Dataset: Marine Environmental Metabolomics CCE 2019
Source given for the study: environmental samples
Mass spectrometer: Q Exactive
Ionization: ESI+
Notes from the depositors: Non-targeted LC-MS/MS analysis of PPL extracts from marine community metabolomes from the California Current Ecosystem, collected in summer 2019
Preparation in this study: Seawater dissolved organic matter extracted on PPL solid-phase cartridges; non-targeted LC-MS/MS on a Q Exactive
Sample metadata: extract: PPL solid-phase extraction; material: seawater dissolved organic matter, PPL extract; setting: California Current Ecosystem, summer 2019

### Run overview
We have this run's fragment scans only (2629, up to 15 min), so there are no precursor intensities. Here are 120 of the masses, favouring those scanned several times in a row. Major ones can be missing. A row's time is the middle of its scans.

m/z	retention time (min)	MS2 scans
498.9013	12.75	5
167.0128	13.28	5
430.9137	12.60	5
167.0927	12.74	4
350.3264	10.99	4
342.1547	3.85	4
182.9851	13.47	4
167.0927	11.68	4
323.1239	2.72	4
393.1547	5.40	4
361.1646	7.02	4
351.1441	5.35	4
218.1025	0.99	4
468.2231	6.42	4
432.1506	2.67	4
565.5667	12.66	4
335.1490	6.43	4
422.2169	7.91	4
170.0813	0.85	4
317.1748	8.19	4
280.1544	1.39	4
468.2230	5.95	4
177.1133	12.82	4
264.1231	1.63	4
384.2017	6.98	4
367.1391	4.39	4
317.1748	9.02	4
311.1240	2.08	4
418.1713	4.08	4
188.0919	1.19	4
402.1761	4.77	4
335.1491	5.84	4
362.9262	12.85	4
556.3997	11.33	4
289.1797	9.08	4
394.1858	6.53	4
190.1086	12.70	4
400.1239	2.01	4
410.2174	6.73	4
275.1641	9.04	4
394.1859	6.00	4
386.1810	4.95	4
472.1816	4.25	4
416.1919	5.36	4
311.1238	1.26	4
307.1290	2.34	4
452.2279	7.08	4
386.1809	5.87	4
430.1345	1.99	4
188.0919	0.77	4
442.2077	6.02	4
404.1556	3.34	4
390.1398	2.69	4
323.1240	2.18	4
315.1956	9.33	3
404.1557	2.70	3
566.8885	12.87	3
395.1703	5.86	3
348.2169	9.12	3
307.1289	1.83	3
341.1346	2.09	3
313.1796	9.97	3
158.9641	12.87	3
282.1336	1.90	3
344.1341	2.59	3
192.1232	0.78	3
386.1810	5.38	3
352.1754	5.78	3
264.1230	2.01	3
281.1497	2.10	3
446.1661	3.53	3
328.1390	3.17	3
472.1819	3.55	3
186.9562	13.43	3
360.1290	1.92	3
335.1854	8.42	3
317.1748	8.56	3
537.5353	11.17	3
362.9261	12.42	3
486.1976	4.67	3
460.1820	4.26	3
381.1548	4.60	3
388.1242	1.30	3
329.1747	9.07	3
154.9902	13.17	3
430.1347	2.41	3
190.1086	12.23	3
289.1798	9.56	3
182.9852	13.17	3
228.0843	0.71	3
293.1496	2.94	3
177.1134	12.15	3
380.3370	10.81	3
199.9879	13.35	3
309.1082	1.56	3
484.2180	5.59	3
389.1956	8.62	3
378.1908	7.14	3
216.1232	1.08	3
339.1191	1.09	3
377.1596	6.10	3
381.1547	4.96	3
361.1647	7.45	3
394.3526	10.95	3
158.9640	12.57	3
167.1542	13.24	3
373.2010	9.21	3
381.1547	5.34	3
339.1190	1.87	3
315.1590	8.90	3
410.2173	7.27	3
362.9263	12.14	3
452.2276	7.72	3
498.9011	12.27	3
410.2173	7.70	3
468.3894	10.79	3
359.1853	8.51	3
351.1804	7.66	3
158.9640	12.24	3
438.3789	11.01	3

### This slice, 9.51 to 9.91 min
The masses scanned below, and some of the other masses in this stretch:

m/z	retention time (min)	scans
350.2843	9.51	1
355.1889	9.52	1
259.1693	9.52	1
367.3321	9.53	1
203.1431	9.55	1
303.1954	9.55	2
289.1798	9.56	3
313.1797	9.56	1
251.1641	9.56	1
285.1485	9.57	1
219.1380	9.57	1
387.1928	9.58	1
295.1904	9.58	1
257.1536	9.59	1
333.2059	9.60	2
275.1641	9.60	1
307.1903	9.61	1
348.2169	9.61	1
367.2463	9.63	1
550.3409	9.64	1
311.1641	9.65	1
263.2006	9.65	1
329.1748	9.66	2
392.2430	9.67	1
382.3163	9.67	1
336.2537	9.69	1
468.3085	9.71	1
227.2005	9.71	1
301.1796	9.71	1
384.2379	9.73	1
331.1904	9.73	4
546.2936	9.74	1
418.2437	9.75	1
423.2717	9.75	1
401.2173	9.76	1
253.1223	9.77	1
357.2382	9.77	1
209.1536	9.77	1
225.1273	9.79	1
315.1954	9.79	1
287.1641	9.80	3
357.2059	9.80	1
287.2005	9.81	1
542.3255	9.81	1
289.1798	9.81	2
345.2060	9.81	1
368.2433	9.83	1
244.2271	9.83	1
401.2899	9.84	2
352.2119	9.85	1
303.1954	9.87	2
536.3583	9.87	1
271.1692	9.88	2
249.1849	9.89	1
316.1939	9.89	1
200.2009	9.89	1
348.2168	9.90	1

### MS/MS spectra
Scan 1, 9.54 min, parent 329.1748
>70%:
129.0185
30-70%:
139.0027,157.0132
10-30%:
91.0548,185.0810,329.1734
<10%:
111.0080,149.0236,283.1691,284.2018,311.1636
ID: Composition C20H25O4+; not identified further.
Fragment ions:
91.0548 C7H7+
111.0080 C5H3O3+
129.0185 C5H5O4+
185.0810 C9H13O4+
329.1734 C20H25O4+ precursor

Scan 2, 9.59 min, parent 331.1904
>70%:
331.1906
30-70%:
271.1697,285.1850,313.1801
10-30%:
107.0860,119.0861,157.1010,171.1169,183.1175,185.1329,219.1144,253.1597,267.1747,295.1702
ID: Composition C20H27O4+; not identified further.
Fragment ions:
107.0860 C8H11+
119.0861 C9H11+
157.1010 C12H13+
171.1169 C13H15+
183.1175 C14H15+
185.1329 C14H17+
253.1597 C18H21O+ (loss of C2H6O3)
267.1747 C19H23O+ (loss of CH2O2 + H2O)
271.1697 C18H23O2+ (loss of C2H4O2)
285.1850 C19H25O2+ (loss of CH2O2)
295.1702 C20H23O2+ (loss of 2 H2O)
313.1801 C20H25O3+ (loss of H2O)
331.1906 C20H27O4+ precursor

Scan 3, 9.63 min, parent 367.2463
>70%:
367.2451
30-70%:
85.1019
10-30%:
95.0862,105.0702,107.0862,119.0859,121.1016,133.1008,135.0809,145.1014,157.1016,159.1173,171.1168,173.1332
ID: Ion formula probably C19H36NaO5+. This ion alone may not settle the call.
Fragment ions:
85.1019 C6H13+
95.0862 C7H11+
105.0702 C8H9+
107.0862 C8H11+
119.0859 C9H11+
121.1016 C9H13+
133.1008 C10H13+
135.0809 C9H11O+
157.1016 C12H13+
159.1173 C12H15+
171.1168 C13H15+
173.1332 C13H17+
367.2451 C19H36NaO5+ precursor

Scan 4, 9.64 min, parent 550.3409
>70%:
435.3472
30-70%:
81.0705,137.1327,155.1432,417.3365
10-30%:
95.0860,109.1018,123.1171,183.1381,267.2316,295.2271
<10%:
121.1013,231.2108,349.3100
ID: Likely formula C27H48O8S ([M+NH4]+, ion C27H52NO8S+).
Fragment ions:
81.0705 C6H9+
95.0860 C7H11+
109.1018 C8H13+
121.1013 C9H13+
123.1171 C9H15+
137.1327 C10H17+
155.1432 C10H19O+
183.1381 C11H19O2+
231.2108 C17H27+
295.2271 C18H31O3+

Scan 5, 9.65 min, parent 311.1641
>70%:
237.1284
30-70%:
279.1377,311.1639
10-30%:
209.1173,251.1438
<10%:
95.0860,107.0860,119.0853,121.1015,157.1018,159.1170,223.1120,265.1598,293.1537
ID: Composition C20H23O3+; not identified further.
Fragment ions:
95.0860 C7H11+
107.0860 C8H11+
119.0853 C9H11+
121.1015 C9H13+
157.1018 C12H13+
159.1170 C12H15+
209.1173 C12H17O3+
223.1120 C16H15O+ (loss of C4H8O2)
237.1284 C17H17O+ (loss of C3H6O2)
251.1438 C18H19O+ (loss of C2H4O2)
265.1598 C19H21O+ (loss of CH2O2)
293.1537 C20H21O2+ (loss of H2O)
311.1639 C20H23O3+ precursor

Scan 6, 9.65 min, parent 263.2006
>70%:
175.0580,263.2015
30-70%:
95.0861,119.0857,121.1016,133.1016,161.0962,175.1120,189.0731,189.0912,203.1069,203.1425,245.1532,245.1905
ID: Composition C17H27O2+; not identified further.
Fragment ions:
95.0861 C7H11+
119.0857 C9H11+
121.1016 C9H13+
133.1016 C10H13+
161.0962 C11H13O+
175.1120 C12H15O+ (loss of C5H12O)
245.1905 C17H25O+ (loss of H2O)
263.2015 C17H27O2+ precursor
Structure candidates for C17H26O2 [M+H]+, most likely first:
caryophyllenyl acetate, C=C1CCC(OC(C)=O)C(C)=CCC2C1CC2(C)C, p=8%
beta-Santalol acetate, C=C1C2CCC(C2)C1(C)CCC=C(C)COC(C)=O, p=6%
CC(=O)OCC=C(C)CCC1(C)C2CC3C(C2)C31C, p=5%
other, p=81%

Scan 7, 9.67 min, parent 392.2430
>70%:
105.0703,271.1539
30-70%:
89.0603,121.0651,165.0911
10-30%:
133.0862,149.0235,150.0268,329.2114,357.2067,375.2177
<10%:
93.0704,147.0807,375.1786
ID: Likely formula C22H30O5 ([M+NH4]+, ion C22H34NO5+).
Fragment ions:
93.0704 C7H9+
105.0703 C8H9+
121.0651 C8H9O+
147.0807 C10H11O+
149.0235 C8H5O3+
165.0911 C10H13O2+
271.1539 C14H23O5+
329.2114 C21H29O3+ (loss of CH5NO2)
357.2067 C22H29O4+ (loss of H2O + NH3)
375.2177 C22H31O5+ (loss of NH3)

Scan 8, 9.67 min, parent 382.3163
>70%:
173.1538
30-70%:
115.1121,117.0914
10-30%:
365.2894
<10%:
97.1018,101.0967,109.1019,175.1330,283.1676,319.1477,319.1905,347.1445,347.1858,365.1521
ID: Likely formula C19H40O6 ([M+NH4]+, ion C19H44NO6+). Class: Organooxygen compounds.
Fragment ions:
97.1018 C7H13+
101.0967 C6H13O+
109.1019 C8H13+
115.1121 C7H15O+
117.0914 C6H13O2+
173.1538 C10H21O2+
175.1330 C9H19O3+

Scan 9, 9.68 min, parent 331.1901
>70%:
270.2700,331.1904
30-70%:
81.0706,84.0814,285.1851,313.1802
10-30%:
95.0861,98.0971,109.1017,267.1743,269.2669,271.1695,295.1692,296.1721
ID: Losses from the precursor: H2O to 313.1802, CH2O2 to 285.1851, C2H4O2 to 271.1695, CH2O2 + H2O to 267.1743. Small ions: 109.1017 C8H13+, 98.0971 C6H12N+, 95.0861 C7H11+, 84.0814 C5H10N+, 81.0706 C6H9+. Commonly read as 84.0814 (lysine or pipecolate immonium), though other structures fit.

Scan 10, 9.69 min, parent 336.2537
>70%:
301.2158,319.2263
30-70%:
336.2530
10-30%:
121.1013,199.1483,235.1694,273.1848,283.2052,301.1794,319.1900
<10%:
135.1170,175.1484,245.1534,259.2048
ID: Likely formula C20H30O3 ([M+NH4]+, ion C20H34NO3+).

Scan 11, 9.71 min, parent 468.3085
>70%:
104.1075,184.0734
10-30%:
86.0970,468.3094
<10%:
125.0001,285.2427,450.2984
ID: [M+H]+ of LPC 14:0, C22H46NO7P (rule-based lipid annotation).
Fragment ions:
86.0970 C5H12N+
104.1075 C5H14NO+
125.0001 C2H6O4P+
184.0734 C5H15NO4P+
450.2984 C22H45NO6P+ (loss of H2O)
468.3094 C22H47NO7P+ precursor

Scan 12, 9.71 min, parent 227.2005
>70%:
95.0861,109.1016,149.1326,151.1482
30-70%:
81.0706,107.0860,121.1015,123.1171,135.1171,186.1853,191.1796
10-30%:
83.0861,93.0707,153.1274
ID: Likely formula C14H26O2 ([M+H]+, ion C14H27O2+).
Fragment ions:
81.0706 C6H9+
83.0861 C6H11+
93.0707 C7H9+
95.0861 C7H11+
107.0860 C8H11+
109.1016 C8H13+
121.1015 C9H13+
123.1171 C9H15+
149.1326 C11H17+
151.1482 C11H19+ (loss of C3H8O2)
153.1274 C10H17O+ (loss of C4H10O)
191.1796 C14H23+ (loss of 2 H2O)

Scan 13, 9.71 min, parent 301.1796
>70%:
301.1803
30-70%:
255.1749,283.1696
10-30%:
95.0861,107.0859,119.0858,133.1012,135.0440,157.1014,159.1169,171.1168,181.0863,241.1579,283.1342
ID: Composition C19H25O3+; not identified further.
Fragment ions:
95.0861 C7H11+
107.0859 C8H11+
119.0858 C9H11+
133.1012 C10H13+
135.0440 C8H7O2+
157.1014 C12H13+
159.1169 C12H15+
171.1168 C13H15+
181.0863 C10H13O3+
255.1749 C18H23O+ (loss of CH2O2)
283.1696 C19H23O2+ (loss of H2O)
301.1803 C19H25O3+ precursor

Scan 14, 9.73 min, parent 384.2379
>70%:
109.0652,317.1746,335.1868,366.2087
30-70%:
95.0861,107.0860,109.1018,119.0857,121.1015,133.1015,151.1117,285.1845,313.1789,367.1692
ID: Likely formula C20H30O6 ([M+NH4]+, ion C20H34NO6+). This scan alone may not settle the call.
Fragment ions:
95.0861 C7H11+
107.0860 C8H11+
109.0652 C7H9O+
109.1018 C8H13+
119.0857 C9H11+
121.1015 C9H13+
133.1015 C10H13+
151.1117 C10H15O+
335.1868 C19H27O5+

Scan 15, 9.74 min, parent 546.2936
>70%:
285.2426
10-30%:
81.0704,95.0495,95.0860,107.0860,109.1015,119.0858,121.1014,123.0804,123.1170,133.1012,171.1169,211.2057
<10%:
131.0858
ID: A weak lead: SQMG 14:0, C23H44O11S, [M+NH4]+.
Fragment ions:
81.0704 C6H9+
95.0495 C6H7O+
95.0860 C7H11+
107.0860 C8H11+
109.1015 C8H13+
119.0858 C9H11+
121.1014 C9H13+
123.0804 C8H11O+
123.1170 C9H15+
131.0858 C10H11+
133.1012 C10H13+
171.1169 C13H15+
211.2057 C14H27O+
285.2426 C17H33O3+

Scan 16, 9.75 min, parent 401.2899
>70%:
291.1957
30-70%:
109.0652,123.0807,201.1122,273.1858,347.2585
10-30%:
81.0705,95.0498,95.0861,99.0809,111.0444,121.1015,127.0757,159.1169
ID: Losses from the precursor: 3 H2O to 347.2585. Formula candidates: C22H41O6+, score 0.70. Top candidate: [M+H]+ of C22H40O6. Assuming C22H41O6+: fragments: 347.2585 C22H35O3+, 201.1122 C10H17O4+, 159.1169 C12H15+, 127.0757 C7H11O2+, 123.0807 C8H11O+, 121.1015 C9H13+, 111.0444 C6H7O2+, 109.0652 C7H9O+, 99.0809 C6H11O+, 95.0861 C7H11+, 95.0498 C6H7O+, 81.0705 C6H9+.

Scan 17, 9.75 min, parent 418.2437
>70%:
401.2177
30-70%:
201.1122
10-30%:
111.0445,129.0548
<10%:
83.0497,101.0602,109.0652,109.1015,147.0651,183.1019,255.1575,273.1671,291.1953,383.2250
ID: Composition C20H36NO8+; not identified further.
Fragment ions:
83.0497 C5H7O+
101.0602 C5H9O2+
109.0652 C7H9O+
111.0445 C6H7O2+
129.0548 C6H9O3+
147.0651 C6H11O4+
183.1019 C10H15O3+
201.1122 C10H17O4+
401.2177 C20H33O8+ (loss of NH3)

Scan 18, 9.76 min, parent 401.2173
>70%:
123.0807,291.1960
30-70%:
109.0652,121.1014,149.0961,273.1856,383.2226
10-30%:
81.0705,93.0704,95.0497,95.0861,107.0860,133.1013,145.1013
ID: Composition C20H33O8+; not identified further.
Fragment ions:
81.0705 C6H9+
93.0704 C7H9+
95.0497 C6H7O+
95.0861 C7H11+
107.0860 C8H11+
109.0652 C7H9O+
121.1014 C9H13+
123.0807 C8H11O+
133.1013 C10H13+
149.0961 C10H13O+
273.1856 C18H25O2+
291.1960 C18H27O3+

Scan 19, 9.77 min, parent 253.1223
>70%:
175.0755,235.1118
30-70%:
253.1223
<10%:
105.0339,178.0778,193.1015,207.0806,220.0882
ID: Composition C17H17O2+; not identified further.
Fragment ions:
105.0339 C7H5O+
175.0755 C11H11O2+ (loss of C6H6)
193.1015 C15H13+ (loss of C2H4O2)
207.0806 C15H11O+ (loss of C2H6O)
235.1118 C17H15O+ (loss of H2O)
253.1223 C17H17O2+ precursor

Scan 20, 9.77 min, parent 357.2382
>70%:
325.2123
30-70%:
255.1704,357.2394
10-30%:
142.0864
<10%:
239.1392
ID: Likely formula C18H32N2O5 ([M+H]+, ion C18H33N2O5+).
Fragment ions:
142.0864 C7H12NO2+
239.1392 C12H19N2O3+
255.1704 C13H23N2O3+
325.2123 C17H29N2O4+ (loss of CH4O)
357.2394 C18H33N2O5+ precursor

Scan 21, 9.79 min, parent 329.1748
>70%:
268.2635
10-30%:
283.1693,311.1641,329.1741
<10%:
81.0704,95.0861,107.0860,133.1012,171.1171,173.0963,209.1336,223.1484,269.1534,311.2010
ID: Composition C20H25O4+; not identified further. Some main peaks are unassigned, so the spectrum may be mixed.

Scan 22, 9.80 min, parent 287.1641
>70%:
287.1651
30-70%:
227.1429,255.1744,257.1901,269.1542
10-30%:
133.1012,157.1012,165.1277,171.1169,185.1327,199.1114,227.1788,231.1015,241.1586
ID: Composition C18H23O3+; not identified further.
Fragment ions:
133.1012 C10H13+
157.1012 C12H13+
165.1277 C11H17O+
171.1169 C13H15+
185.1327 C14H17+
199.1114 C14H15O+ (loss of C4H8O2)
227.1429 C16H19O+ (loss of C2H4O2)
231.1015 C14H15O3+ (loss of C4H8)
241.1586 C17H21O+ (loss of CH2O2)
269.1542 C18H21O2+ (loss of H2O)
287.1651 C18H23O3+ precursor

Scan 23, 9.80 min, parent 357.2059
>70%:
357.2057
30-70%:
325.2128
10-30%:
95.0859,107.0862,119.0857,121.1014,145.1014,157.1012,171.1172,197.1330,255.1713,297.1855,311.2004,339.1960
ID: Composition C22H29O4+; not identified further.
Fragment ions:
95.0859 C7H11+
107.0862 C8H11+
119.0857 C9H11+
121.1014 C9H13+
157.1012 C12H13+
171.1172 C13H15+
197.1330 C15H17+
297.1855 C20H25O2+ (loss of C2H4O2)
339.1960 C22H27O3+ (loss of H2O)
357.2057 C22H29O4+ precursor

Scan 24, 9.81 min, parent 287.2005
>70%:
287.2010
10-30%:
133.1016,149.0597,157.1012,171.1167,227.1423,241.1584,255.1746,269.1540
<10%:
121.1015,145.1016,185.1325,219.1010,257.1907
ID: Composition C19H27O2+; not identified further.
Fragment ions:
121.1015 C9H13+
133.1016 C10H13+
149.0597 C9H9O2+
157.1012 C12H13+
171.1167 C13H15+
185.1325 C14H17+
255.1746 C18H23O+ (loss of CH4O)
257.1907 C18H25O+ (loss of CH2O)
287.2010 C19H27O2+ precursor

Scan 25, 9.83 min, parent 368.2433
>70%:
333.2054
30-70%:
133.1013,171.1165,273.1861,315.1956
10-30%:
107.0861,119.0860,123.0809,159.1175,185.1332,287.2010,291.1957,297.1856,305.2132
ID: Likely formula C20H30O5 ([M+NH4]+, ion C20H34NO5+).
Fragment ions:
107.0861 C8H11+
119.0860 C9H11+
123.0809 C8H11O+
133.1013 C10H13+
159.1175 C12H15+
171.1165 C13H15+
185.1332 C14H17+
273.1861 C18H25O2+
287.2010 C19H27O2+
291.1957 C18H27O3+ (loss of C2H7NO2)
297.1856 C20H25O2+
315.1956 C20H27O3+ (loss of 2 H2O + NH3)

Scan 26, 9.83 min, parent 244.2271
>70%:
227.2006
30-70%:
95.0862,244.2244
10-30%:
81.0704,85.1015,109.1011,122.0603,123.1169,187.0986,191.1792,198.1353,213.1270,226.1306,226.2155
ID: Likely formula C14H29NO2 ([M+H]+, ion C14H30NO2+). Class: Organonitrogen compounds.
Fragment ions:
81.0704 C6H9+
85.1015 C6H13+
95.0862 C7H11+
109.1011 C8H13+
123.1169 C9H15+
191.1792 C14H23+ (loss of 2 H2O + NH3)
227.2006 C14H27O2+ (loss of NH3)
Structure candidates for C14H29NO2 [M+H]+, most likely first:
N-lauroylethanolamine, CCCCCCCCCCCC(=O)NCCO, p=11%
other, p=89%

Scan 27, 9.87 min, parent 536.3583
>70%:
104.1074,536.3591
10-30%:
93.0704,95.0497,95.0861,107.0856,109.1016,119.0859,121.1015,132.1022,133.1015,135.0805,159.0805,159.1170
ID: Composition C30H50NO7+; not identified further. This scan alone may not settle the call.
Fragment ions:
93.0704 C7H9+
95.0497 C6H7O+
95.0861 C7H11+
104.1074 C5H14NO+
107.0856 C8H11+
109.1016 C8H13+
119.0859 C9H11+
121.1015 C9H13+
132.1022 C6H14NO2+
133.1015 C10H13+
135.0805 C9H11O+
159.0805 C11H11O+
159.1170 C12H15+
536.3591 C30H50NO7+ precursor

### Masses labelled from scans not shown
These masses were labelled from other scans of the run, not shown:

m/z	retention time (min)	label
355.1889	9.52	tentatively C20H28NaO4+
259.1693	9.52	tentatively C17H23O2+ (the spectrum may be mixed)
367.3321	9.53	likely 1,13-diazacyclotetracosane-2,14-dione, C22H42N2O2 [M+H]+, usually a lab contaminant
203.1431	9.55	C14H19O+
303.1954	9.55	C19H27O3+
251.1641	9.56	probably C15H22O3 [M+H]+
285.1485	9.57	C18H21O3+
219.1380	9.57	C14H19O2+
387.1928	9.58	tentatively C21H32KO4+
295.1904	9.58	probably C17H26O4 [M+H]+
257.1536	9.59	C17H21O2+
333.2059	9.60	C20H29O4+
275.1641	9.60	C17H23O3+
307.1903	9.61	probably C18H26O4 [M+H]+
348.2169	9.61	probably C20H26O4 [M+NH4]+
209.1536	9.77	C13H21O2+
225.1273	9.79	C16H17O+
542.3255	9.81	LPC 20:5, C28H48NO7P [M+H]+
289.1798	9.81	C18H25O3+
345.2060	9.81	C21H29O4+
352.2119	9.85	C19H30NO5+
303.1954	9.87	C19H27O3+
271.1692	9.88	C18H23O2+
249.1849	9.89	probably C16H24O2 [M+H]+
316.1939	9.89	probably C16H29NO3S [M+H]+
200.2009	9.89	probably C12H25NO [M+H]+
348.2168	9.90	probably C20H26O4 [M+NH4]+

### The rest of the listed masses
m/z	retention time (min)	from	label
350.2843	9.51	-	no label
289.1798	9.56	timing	probably [M+H-H2O]+ of the molecule that gives 307.1903 (C18H26O4)
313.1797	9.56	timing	probably [M+H-H2O]+ of the molecule that gives 348.2169 (C20H26O4)
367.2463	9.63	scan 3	tentatively C19H36NaO5+
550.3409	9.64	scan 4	probably C27H48O8S [M+NH4]+
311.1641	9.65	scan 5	C20H23O3+
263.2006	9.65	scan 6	C17H27O2+
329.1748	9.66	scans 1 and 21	C20H25O4+
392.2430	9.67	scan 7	probably C22H30O5 [M+NH4]+
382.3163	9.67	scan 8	probably C19H40O6 [M+NH4]+
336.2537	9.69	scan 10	probably C20H30O3 [M+NH4]+
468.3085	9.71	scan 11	LPC 14:0, C22H46NO7P [M+H]+
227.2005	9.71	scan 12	probably C14H26O2 [M+H]+
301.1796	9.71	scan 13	C19H25O3+
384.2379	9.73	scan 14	probably C20H30O6 [M+NH4]+
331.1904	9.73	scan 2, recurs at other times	C20H27O4+ (perhaps background, or a peak's tail)
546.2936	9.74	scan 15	tentatively SQMG 14:0, C23H44O11S [M+NH4]+
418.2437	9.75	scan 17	C20H36NO8+
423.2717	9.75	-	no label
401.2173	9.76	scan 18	C20H33O8+
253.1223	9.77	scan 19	C17H17O2+
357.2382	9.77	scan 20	probably C18H32N2O5 [M+H]+
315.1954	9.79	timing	probably [M+H-2H2O]+ of the molecule that gives 368.2433 (C20H30O5)
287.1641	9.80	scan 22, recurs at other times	C18H23O3+ (perhaps background, or a peak's tail)
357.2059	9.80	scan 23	C22H29O4+
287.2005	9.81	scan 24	C19H27O2+
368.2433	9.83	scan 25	probably C20H30O5 [M+NH4]+
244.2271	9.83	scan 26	probably C14H29NO2 [M+H]+
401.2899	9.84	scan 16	no label
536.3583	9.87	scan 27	probably C30H50NO7+

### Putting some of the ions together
- At 9.61 min, 2 masses probably come from one molecule, C18H26O4: 307.1903 [M+H]+ and 289.1798 [M+H-H2O]+.
- At 9.61 min, 2 masses probably come from one molecule, C20H26O4: 348.2169 [M+NH4]+ and 313.1797 [M+H-H2O]+.
- At 9.83 min, 2 masses probably come from one molecule, C20H30O5: 368.2433 [M+NH4]+ and 315.1954 [M+H-2H2O]+.